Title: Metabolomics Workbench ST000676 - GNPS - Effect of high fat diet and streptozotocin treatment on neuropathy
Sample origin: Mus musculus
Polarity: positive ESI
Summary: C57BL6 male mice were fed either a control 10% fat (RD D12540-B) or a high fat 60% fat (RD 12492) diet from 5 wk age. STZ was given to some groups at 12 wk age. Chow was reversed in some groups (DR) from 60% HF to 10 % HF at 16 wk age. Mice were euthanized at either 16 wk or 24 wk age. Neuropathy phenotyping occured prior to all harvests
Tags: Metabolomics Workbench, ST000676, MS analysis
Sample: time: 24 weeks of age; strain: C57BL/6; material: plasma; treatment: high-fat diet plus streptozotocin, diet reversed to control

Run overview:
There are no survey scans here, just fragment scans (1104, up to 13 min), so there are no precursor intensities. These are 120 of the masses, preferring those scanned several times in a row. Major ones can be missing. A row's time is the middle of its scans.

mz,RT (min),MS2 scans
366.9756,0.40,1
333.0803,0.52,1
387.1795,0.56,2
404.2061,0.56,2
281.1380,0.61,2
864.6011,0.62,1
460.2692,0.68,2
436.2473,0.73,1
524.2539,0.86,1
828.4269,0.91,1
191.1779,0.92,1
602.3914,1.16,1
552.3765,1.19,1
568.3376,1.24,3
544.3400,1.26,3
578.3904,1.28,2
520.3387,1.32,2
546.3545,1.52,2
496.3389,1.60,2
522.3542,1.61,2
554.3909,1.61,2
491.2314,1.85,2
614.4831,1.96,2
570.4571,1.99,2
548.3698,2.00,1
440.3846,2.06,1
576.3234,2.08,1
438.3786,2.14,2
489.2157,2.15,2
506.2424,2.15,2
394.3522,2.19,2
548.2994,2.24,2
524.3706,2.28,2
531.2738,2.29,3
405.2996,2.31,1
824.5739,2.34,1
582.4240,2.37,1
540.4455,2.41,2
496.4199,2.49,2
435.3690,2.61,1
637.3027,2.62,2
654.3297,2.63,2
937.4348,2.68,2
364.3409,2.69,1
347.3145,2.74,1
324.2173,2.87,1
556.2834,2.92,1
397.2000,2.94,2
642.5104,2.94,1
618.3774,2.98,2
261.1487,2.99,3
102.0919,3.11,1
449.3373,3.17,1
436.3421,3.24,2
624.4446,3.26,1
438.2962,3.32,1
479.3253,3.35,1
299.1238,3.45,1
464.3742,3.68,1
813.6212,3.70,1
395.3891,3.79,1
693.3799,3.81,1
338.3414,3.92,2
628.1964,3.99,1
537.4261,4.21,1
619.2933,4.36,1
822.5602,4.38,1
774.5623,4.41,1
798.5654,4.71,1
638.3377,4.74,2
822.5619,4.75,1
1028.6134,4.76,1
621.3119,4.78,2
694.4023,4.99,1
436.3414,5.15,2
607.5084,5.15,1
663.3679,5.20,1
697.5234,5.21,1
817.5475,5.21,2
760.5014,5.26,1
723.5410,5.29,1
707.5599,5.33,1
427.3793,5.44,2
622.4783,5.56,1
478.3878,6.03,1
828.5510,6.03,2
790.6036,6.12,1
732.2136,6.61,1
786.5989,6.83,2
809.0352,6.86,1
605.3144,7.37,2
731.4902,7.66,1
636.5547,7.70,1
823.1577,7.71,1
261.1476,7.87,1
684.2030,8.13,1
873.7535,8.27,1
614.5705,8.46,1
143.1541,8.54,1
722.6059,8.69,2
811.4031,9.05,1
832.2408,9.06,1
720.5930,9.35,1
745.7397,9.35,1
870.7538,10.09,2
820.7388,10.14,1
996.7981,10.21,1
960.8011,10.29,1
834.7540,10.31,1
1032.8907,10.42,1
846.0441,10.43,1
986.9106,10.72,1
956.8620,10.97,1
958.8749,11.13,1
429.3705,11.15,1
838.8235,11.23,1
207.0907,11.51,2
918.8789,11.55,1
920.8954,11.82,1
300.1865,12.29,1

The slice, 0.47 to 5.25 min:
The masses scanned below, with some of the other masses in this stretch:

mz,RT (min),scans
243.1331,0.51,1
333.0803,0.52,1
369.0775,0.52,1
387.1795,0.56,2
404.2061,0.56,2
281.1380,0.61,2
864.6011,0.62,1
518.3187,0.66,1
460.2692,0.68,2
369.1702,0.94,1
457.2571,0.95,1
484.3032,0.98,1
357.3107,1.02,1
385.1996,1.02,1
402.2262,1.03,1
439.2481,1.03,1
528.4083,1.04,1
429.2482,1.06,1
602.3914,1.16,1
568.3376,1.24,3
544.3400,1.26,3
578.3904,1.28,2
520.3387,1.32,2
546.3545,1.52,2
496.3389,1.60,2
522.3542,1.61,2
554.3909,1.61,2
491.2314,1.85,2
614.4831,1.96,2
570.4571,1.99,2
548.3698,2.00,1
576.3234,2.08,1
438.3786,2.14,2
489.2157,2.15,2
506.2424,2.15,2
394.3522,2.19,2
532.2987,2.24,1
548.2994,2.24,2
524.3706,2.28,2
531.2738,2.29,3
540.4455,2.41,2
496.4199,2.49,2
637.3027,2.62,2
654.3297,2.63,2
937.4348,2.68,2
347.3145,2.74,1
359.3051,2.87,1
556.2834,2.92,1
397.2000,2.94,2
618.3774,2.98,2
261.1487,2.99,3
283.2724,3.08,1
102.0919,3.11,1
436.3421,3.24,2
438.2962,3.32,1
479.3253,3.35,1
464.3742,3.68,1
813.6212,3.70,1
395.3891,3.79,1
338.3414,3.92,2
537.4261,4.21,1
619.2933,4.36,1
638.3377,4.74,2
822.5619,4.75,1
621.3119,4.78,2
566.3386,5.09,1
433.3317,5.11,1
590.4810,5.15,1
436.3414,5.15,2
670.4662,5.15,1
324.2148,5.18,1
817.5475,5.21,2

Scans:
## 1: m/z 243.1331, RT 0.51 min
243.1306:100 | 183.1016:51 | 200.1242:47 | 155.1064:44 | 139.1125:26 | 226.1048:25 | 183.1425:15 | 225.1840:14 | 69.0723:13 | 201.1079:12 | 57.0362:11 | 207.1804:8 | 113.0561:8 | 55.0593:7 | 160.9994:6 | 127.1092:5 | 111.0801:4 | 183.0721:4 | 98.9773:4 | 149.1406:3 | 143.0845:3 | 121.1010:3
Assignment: Low-mass fragments fit 149.1406 C5H17N4O+, 139.1125 C9H15O+.

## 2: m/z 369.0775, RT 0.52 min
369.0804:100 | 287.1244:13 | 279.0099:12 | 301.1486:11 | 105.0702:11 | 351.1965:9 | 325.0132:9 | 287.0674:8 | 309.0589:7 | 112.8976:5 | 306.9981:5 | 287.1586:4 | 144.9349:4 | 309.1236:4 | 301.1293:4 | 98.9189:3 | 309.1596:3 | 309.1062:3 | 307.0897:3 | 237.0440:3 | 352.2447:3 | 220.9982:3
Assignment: Low-mass fragments fit 105.0702 C8H9+.

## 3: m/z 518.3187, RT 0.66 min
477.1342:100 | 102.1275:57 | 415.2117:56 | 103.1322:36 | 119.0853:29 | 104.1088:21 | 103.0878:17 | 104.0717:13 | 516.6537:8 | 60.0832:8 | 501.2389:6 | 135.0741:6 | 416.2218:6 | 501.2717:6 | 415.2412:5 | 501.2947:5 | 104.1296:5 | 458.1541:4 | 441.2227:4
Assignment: Low-mass fragments fit 119.0853 C9H11+, 102.1275 C6H16N+.

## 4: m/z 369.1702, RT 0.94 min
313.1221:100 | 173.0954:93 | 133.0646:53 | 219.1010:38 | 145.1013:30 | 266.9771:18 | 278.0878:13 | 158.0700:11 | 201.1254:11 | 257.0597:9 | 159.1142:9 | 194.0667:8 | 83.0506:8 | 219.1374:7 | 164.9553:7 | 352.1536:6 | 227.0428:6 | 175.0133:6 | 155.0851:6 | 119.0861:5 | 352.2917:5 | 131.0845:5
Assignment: Low-mass fragments fit 155.0851 C12H11+, 145.1013 C11H13+, 119.0861 C9H11+.

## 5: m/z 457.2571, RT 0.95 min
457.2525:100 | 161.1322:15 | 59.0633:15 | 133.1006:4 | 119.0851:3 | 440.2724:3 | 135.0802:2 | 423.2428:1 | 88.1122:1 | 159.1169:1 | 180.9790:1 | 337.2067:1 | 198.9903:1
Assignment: Low-mass fragments fit 161.1322 C12H17+, 159.1169 C12H15+, 133.1006 C10H13+, 119.0851 C9H11+, 88.1122 C5H14N+.

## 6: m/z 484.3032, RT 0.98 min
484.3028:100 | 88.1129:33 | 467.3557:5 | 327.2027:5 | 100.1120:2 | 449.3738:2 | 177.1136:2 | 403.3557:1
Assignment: Low-mass fragments fit 100.1120 C6H14N+, 88.1129 C5H14N+.

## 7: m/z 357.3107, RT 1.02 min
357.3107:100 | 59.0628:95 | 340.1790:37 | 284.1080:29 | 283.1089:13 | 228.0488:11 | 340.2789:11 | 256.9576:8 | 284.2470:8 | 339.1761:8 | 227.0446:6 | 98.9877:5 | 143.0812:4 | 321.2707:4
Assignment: Best ion formula, uncertain: C20H41N2O3+. This ion alone may not settle the call.

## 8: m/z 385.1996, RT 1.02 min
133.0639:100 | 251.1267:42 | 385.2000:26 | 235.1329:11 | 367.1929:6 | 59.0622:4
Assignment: C23H29O5+; most likely C23H28O5 as [M+H]+. No structure assigned.
Fragment ions: 133.0639: C9H9O+ | 235.1329: C14H19O3+ (loss of C9H10O2) | 251.1267: C14H19O4+ (loss of C9H10O) | 385.2000: precursor

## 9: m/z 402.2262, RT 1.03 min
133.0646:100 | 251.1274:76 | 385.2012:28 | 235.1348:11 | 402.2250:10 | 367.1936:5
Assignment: Comes out with scan 8, and the two masses fit one molecule, C23H28O5, as [M+H]+ there and [M+NH4]+ here. So this ion is probably C23H32NO5+.
Fragment ions: 133.0646: C9H9O+ | 235.1348: C17H17N+• | 251.1274: C14H19O4+ (loss of C9H13NO) | 385.2012: C23H29O5+ (loss of NH3) | 402.2250: precursor

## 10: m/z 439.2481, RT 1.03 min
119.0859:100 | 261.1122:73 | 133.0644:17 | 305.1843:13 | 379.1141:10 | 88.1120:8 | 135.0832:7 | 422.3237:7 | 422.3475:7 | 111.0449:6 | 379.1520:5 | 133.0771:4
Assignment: Low-mass fragments fit 119.0859 C9H11+, 111.0449 C6H7O2+, 88.1120 C5H14N+.

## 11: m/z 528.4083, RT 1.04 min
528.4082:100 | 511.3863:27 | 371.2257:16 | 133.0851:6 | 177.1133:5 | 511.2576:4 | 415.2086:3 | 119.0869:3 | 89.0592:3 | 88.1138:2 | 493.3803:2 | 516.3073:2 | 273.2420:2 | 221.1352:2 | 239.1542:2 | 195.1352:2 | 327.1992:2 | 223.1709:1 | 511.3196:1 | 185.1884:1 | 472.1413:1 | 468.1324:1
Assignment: [M+NH4]+ of C26H54O9; a weak lead is CCCCCCCCCCOCCOCCOCCOCCOCCOCCOCCOCCO or something close to it.
Fragment ions: 89.0592: C4H9O2+ | 133.0851: C6H13O3+ | 177.1133: C11H15NO+• | 185.1884: C12H25O+ | 273.2420: C16H33O3+ | 327.1992: C14H31O8+ | 371.2257: C16H35O9+ (loss of C10H23N) | 511.3863: C26H55O9+ (loss of NH3) | 528.4082: precursor

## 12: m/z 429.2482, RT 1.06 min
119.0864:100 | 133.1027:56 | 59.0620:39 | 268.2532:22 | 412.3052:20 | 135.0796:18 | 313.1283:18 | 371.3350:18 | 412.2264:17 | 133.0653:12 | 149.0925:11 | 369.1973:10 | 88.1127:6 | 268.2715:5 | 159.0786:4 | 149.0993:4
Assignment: Low-mass fragments fit 119.0864 C9H11+, 88.1127 C5H14N+.

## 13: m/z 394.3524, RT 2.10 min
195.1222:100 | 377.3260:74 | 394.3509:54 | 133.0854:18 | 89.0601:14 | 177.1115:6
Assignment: C21H48NO5+; most likely C21H44O5 as [M+NH4]+. No structure assigned. Class: Organooxygen compounds.
Fragment ions: 195.1222: C8H19O5+ (loss of C13H29N) | 377.3260: C21H45O5+ (loss of NH3) | 394.3509: precursor
Structure candidates for C21H44O5 [M+NH4]+, most likely first: 2-[2-[2-(2-tridecoxyethoxy)ethoxy]ethoxy]ethanol, CCCCCCCCCCCCCOCCOCCOCCOCCO: 0.26 | 2-[2-[2-[2-(11-methyldodecoxy)ethoxy]ethoxy]ethoxy]ethanol, CC(C)CCCCCCCCCCOCCOCCOCCOCCO: 0.03 | something else: 0.71

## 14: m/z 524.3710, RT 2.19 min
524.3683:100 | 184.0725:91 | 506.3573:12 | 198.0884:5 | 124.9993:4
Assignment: Lipid LPC 18:0 (C26H54NO7P, [M+H]+), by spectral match. The spectrum gives chain length, not branching or attachment site.
Fragment ions: 184.0725: C5H15NO4P+ | 506.3573: C26H53NO6P+ (loss of H2O) | 524.3683: precursor

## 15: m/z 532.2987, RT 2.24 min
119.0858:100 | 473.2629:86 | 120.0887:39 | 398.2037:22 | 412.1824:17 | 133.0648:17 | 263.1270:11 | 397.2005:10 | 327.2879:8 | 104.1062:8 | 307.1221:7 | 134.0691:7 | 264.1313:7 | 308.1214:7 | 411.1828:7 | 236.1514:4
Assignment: Low-mass fragments fit 119.0858 C9H11+, 104.1062 C5H14NO+.

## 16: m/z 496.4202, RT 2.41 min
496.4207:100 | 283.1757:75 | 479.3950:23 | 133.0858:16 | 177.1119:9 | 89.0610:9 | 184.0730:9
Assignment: C26H58NO7+; most likely C26H54O7 as [M+NH4]+. No structure assigned.
Fragment ions: 283.1757: C12H27O7+ | 479.3950: C26H55O7+ (loss of NH3) | 496.4207: precursor

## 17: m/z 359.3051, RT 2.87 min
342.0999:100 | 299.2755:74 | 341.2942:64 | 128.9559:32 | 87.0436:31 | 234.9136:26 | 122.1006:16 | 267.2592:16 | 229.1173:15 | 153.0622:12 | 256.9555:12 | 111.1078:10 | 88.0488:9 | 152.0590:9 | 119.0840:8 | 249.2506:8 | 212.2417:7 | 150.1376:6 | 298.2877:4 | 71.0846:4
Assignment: Losses from the precursor: H2O to 341.2942. Low-mass fragments fit 87.0436 C4H7O2+.

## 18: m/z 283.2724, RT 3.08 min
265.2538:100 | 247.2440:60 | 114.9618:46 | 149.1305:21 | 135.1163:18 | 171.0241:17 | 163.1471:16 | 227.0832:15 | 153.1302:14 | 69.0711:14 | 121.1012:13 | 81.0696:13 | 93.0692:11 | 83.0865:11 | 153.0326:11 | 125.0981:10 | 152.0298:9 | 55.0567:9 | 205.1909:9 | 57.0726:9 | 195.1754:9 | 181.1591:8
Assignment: Low-mass fragments fit 83.0865 C6H11+, 81.0696 C6H9+.

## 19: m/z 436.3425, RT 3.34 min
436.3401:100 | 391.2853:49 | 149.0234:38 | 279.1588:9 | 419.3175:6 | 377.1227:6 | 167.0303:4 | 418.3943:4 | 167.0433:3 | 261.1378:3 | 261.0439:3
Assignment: C26H46NO4+; most likely C26H42O4 as [M+NH4]+. No structure assigned.
Fragment ions: 149.0234: C8H5O3+ | 279.1588: C16H23O4+ (loss of C10H23N) | 391.2853: C24H39O4+ (loss of C2H7N) | 419.3175: C26H43O4+ (loss of NH3) | 436.3401: precursor

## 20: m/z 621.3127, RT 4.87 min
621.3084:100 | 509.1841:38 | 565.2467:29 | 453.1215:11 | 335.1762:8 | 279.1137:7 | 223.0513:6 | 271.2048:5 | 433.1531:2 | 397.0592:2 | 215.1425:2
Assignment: C33H51O7P2+; most likely C33H50O7P2 as [M+H]+. No structure assigned. Class: Benzene and substituted derivatives.
Fragment ions: 215.1425: C15H19O+ | 223.0513: C11H12O3P+ | 271.2048: C19H27O+ | 397.0592: C17H19O7P2+ | 433.1531: C19H31O7P2+ (loss of C14H20) | 453.1215: C21H27O7P2+ (loss of C12H24) | 509.1841: C25H35O7P2+ (loss of C8H16) | 565.2467: C29H43O7P2+ (loss of C4H8) | 621.3084: precursor

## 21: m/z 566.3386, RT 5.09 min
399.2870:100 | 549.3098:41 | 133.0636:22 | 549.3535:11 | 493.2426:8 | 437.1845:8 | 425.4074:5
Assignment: Candidate ion formulas, none certain: C27H52NO9S+, score 0.09. Losses from the precursor: NH3 to 549.3098.

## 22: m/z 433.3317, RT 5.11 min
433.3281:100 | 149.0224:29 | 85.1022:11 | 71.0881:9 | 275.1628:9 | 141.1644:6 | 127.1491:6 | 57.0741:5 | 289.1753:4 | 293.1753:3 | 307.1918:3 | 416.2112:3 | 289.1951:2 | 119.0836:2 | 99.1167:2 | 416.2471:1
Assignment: C27H45O4+; most likely C27H44O4 as [M+H]+. No structure assigned.
Fragment ions: 85.1022: C6H13+ | 99.1167: C7H15+ | 127.1491: C9H19+ | 141.1644: C10H21+ | 149.0224: C8H5O3+ | 275.1628: C17H23O3+ (loss of C10H22O) | 293.1753: C17H25O4+ (loss of C10H20) | 307.1918: C18H27O4+ (loss of C9H18) | 433.3281: precursor

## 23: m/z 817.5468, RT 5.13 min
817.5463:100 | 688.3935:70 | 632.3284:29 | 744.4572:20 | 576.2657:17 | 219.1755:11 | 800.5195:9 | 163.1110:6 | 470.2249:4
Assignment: Best ion formula, uncertain: C48H73N4O7+. A better scan would help confirm this.
Fragment ions: 163.1110: C11H15O+ | 219.1755: C15H23O+ | 470.2249: C25H32N3O6+ | 576.2657: C32H38N3O7+ | 632.3284: C36H46N3O7+ (loss of C12H27N) | 688.3935: C40H54N3O7+ (loss of C8H19N) | 744.4572: C44H62N3O7+ (loss of C4H11N) | 800.5195: C48H70N3O7+ (loss of NH3) | 817.5463: precursor

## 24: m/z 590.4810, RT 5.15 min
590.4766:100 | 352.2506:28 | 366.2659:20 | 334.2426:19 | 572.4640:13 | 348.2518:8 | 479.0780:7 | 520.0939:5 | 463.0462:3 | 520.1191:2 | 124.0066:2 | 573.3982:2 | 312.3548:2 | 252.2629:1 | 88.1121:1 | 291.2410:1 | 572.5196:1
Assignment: C33H68NO5S+; most likely C33H67NO5S as [M+H]+. No structure assigned. A better scan would help confirm this.
Fragment ions: 88.1121: C5H14N+ | 124.0066: C2H6NO3S+ | 334.2426: C17H36NO3S+ | 352.2506: C17H38NO4S+ | 366.2659: C18H40NO4S+ | 590.4766: precursor

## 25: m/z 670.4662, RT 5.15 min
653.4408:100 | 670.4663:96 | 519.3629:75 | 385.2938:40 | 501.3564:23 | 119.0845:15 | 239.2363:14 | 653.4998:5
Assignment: Best ion formula, uncertain: C40H64NO7+.
Fragment ions: 119.0845: C9H11+ | 239.2363: C16H31O+ | 385.2938: C22H41O5+ | 501.3564: C31H49O5+ (loss of C9H15NO2) | 653.4408: C40H61O7+ (loss of NH3) | 670.4663: precursor

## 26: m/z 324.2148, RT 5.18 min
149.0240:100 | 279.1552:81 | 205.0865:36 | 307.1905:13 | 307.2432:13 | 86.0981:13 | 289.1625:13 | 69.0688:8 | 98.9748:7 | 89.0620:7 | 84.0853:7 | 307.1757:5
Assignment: Best ion formula, uncertain: C18H30NO4+. A better scan would help confirm this.

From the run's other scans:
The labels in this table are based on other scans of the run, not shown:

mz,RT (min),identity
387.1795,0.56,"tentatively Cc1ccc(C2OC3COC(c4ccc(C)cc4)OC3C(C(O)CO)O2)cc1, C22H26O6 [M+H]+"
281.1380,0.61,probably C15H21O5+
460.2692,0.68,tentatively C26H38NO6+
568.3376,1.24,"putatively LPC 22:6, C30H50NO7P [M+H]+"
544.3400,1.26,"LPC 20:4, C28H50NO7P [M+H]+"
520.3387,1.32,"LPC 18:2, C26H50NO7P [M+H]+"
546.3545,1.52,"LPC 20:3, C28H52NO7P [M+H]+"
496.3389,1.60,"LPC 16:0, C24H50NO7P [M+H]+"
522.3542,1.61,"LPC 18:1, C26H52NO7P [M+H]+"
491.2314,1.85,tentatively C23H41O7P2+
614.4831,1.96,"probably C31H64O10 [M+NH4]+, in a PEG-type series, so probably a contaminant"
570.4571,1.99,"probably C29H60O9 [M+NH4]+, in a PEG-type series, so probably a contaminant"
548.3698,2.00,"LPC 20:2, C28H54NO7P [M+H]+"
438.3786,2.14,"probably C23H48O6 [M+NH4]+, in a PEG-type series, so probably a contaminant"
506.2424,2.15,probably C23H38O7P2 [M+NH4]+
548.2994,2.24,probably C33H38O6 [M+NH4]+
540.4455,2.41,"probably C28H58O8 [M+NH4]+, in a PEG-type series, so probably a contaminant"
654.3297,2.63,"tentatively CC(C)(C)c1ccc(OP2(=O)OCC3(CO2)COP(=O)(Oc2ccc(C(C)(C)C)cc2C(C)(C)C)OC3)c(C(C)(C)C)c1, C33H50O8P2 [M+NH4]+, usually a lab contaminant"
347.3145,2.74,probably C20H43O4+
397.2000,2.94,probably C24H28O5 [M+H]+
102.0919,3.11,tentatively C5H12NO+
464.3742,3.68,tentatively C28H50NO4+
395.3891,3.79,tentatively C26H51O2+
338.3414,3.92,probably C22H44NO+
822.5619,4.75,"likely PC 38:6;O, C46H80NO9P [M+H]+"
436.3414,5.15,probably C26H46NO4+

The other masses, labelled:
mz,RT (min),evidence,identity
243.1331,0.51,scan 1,unknown
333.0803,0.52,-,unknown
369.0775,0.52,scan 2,unknown
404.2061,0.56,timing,probably [M+NH4]+ of the molecule that gives 387.1795 (C22H26O6)
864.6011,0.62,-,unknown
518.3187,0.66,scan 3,unknown
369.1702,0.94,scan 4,unknown
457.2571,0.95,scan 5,unknown
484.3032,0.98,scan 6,unknown
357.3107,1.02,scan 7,tentatively C20H41N2O3+
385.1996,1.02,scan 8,probably C23H28O5 [M+H]+
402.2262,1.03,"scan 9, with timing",probably [M+NH4]+ of the molecule that gives 385.1996 (C23H28O5)
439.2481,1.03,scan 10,unknown
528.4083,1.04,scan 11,"tentatively CCCCCCCCCCOCCOCCOCCOCCOCCOCCOCCOCCO or an isomer, C26H54O9 [M+NH4]+, usually a lab contaminant"
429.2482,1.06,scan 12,unknown
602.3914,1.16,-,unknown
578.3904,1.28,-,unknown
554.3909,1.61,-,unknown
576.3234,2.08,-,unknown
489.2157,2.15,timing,probably [M+H]+ of the molecule that gives 506.2424 (C23H38O7P2)
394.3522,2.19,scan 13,"probably C21H44O5 [M+NH4]+, in a PEG-type series, so probably a contaminant"
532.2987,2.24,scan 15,unknown
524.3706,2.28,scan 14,"putatively LPC 18:0, C26H54NO7P [M+H]+"
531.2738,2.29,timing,probably [M+H]+ of the molecule that gives 548.2994 (C33H38O6)
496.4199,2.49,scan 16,"probably C26H54O7 [M+NH4]+, in a PEG-type series, so probably a contaminant"
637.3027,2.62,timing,"probably [M+H]+ of the molecule that gives 654.3297 (C33H50O8P2), usually a lab contaminant"
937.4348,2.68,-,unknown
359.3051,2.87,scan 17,unknown
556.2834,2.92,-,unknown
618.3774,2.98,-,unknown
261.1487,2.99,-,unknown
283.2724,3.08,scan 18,unknown
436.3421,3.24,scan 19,probably C26H42O4 [M+NH4]+
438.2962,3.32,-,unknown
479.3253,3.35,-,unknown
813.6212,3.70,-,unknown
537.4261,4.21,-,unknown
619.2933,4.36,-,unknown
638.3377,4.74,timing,probably [M+NH4]+ of the molecule that gives 621.3119 (C33H50O7P2)
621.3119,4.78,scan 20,probably C33H50O7P2 [M+H]+
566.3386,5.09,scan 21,unknown
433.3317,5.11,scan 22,probably C27H44O4 [M+H]+
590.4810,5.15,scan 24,probably C33H67NO5S [M+H]+
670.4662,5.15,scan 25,tentatively C40H64NO7+
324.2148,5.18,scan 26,tentatively C18H30NO4+
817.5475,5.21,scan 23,tentatively C48H73N4O7+

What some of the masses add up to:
- At 0.56 min, 2 masses probably come from one molecule, tentatively Cc1ccc(C2OC3COC(c4ccc(C)cc4)OC3C(C(O)CO)O2)cc1 (C22H26O6): 387.1795 [M+H]+ and 404.2061 [M+NH4]+.
- At 1.02 min, 2 masses probably come from one molecule, C23H28O5: 385.1996 [M+H]+ and 402.2262 [M+NH4]+.
- At 2.15 min, 2 masses probably come from one molecule, C23H38O7P2: 506.2424 [M+NH4]+ and 489.2157 [M+H]+.
- At 2.24 min, 2 masses probably come from one molecule, C33H38O6: 548.2994 [M+NH4]+ and 531.2738 [M+H]+.
- At 2.63 min, 2 masses probably come from one molecule, tentatively CC(C)(C)c1ccc(OP2(=O)OCC3(CO2)COP(=O)(Oc2ccc(C(C)(C)C)cc2C(C)(C)C)OC3)c(C(C)(C)C)c1 (C33H50O8P2), usually a lab contaminant: 654.3297 [M+NH4]+ and 637.3027 [M+H]+.
- At 4.78 min, 2 masses probably come from one molecule, C33H50O7P2: 621.3119 [M+H]+ and 638.3377 [M+NH4]+.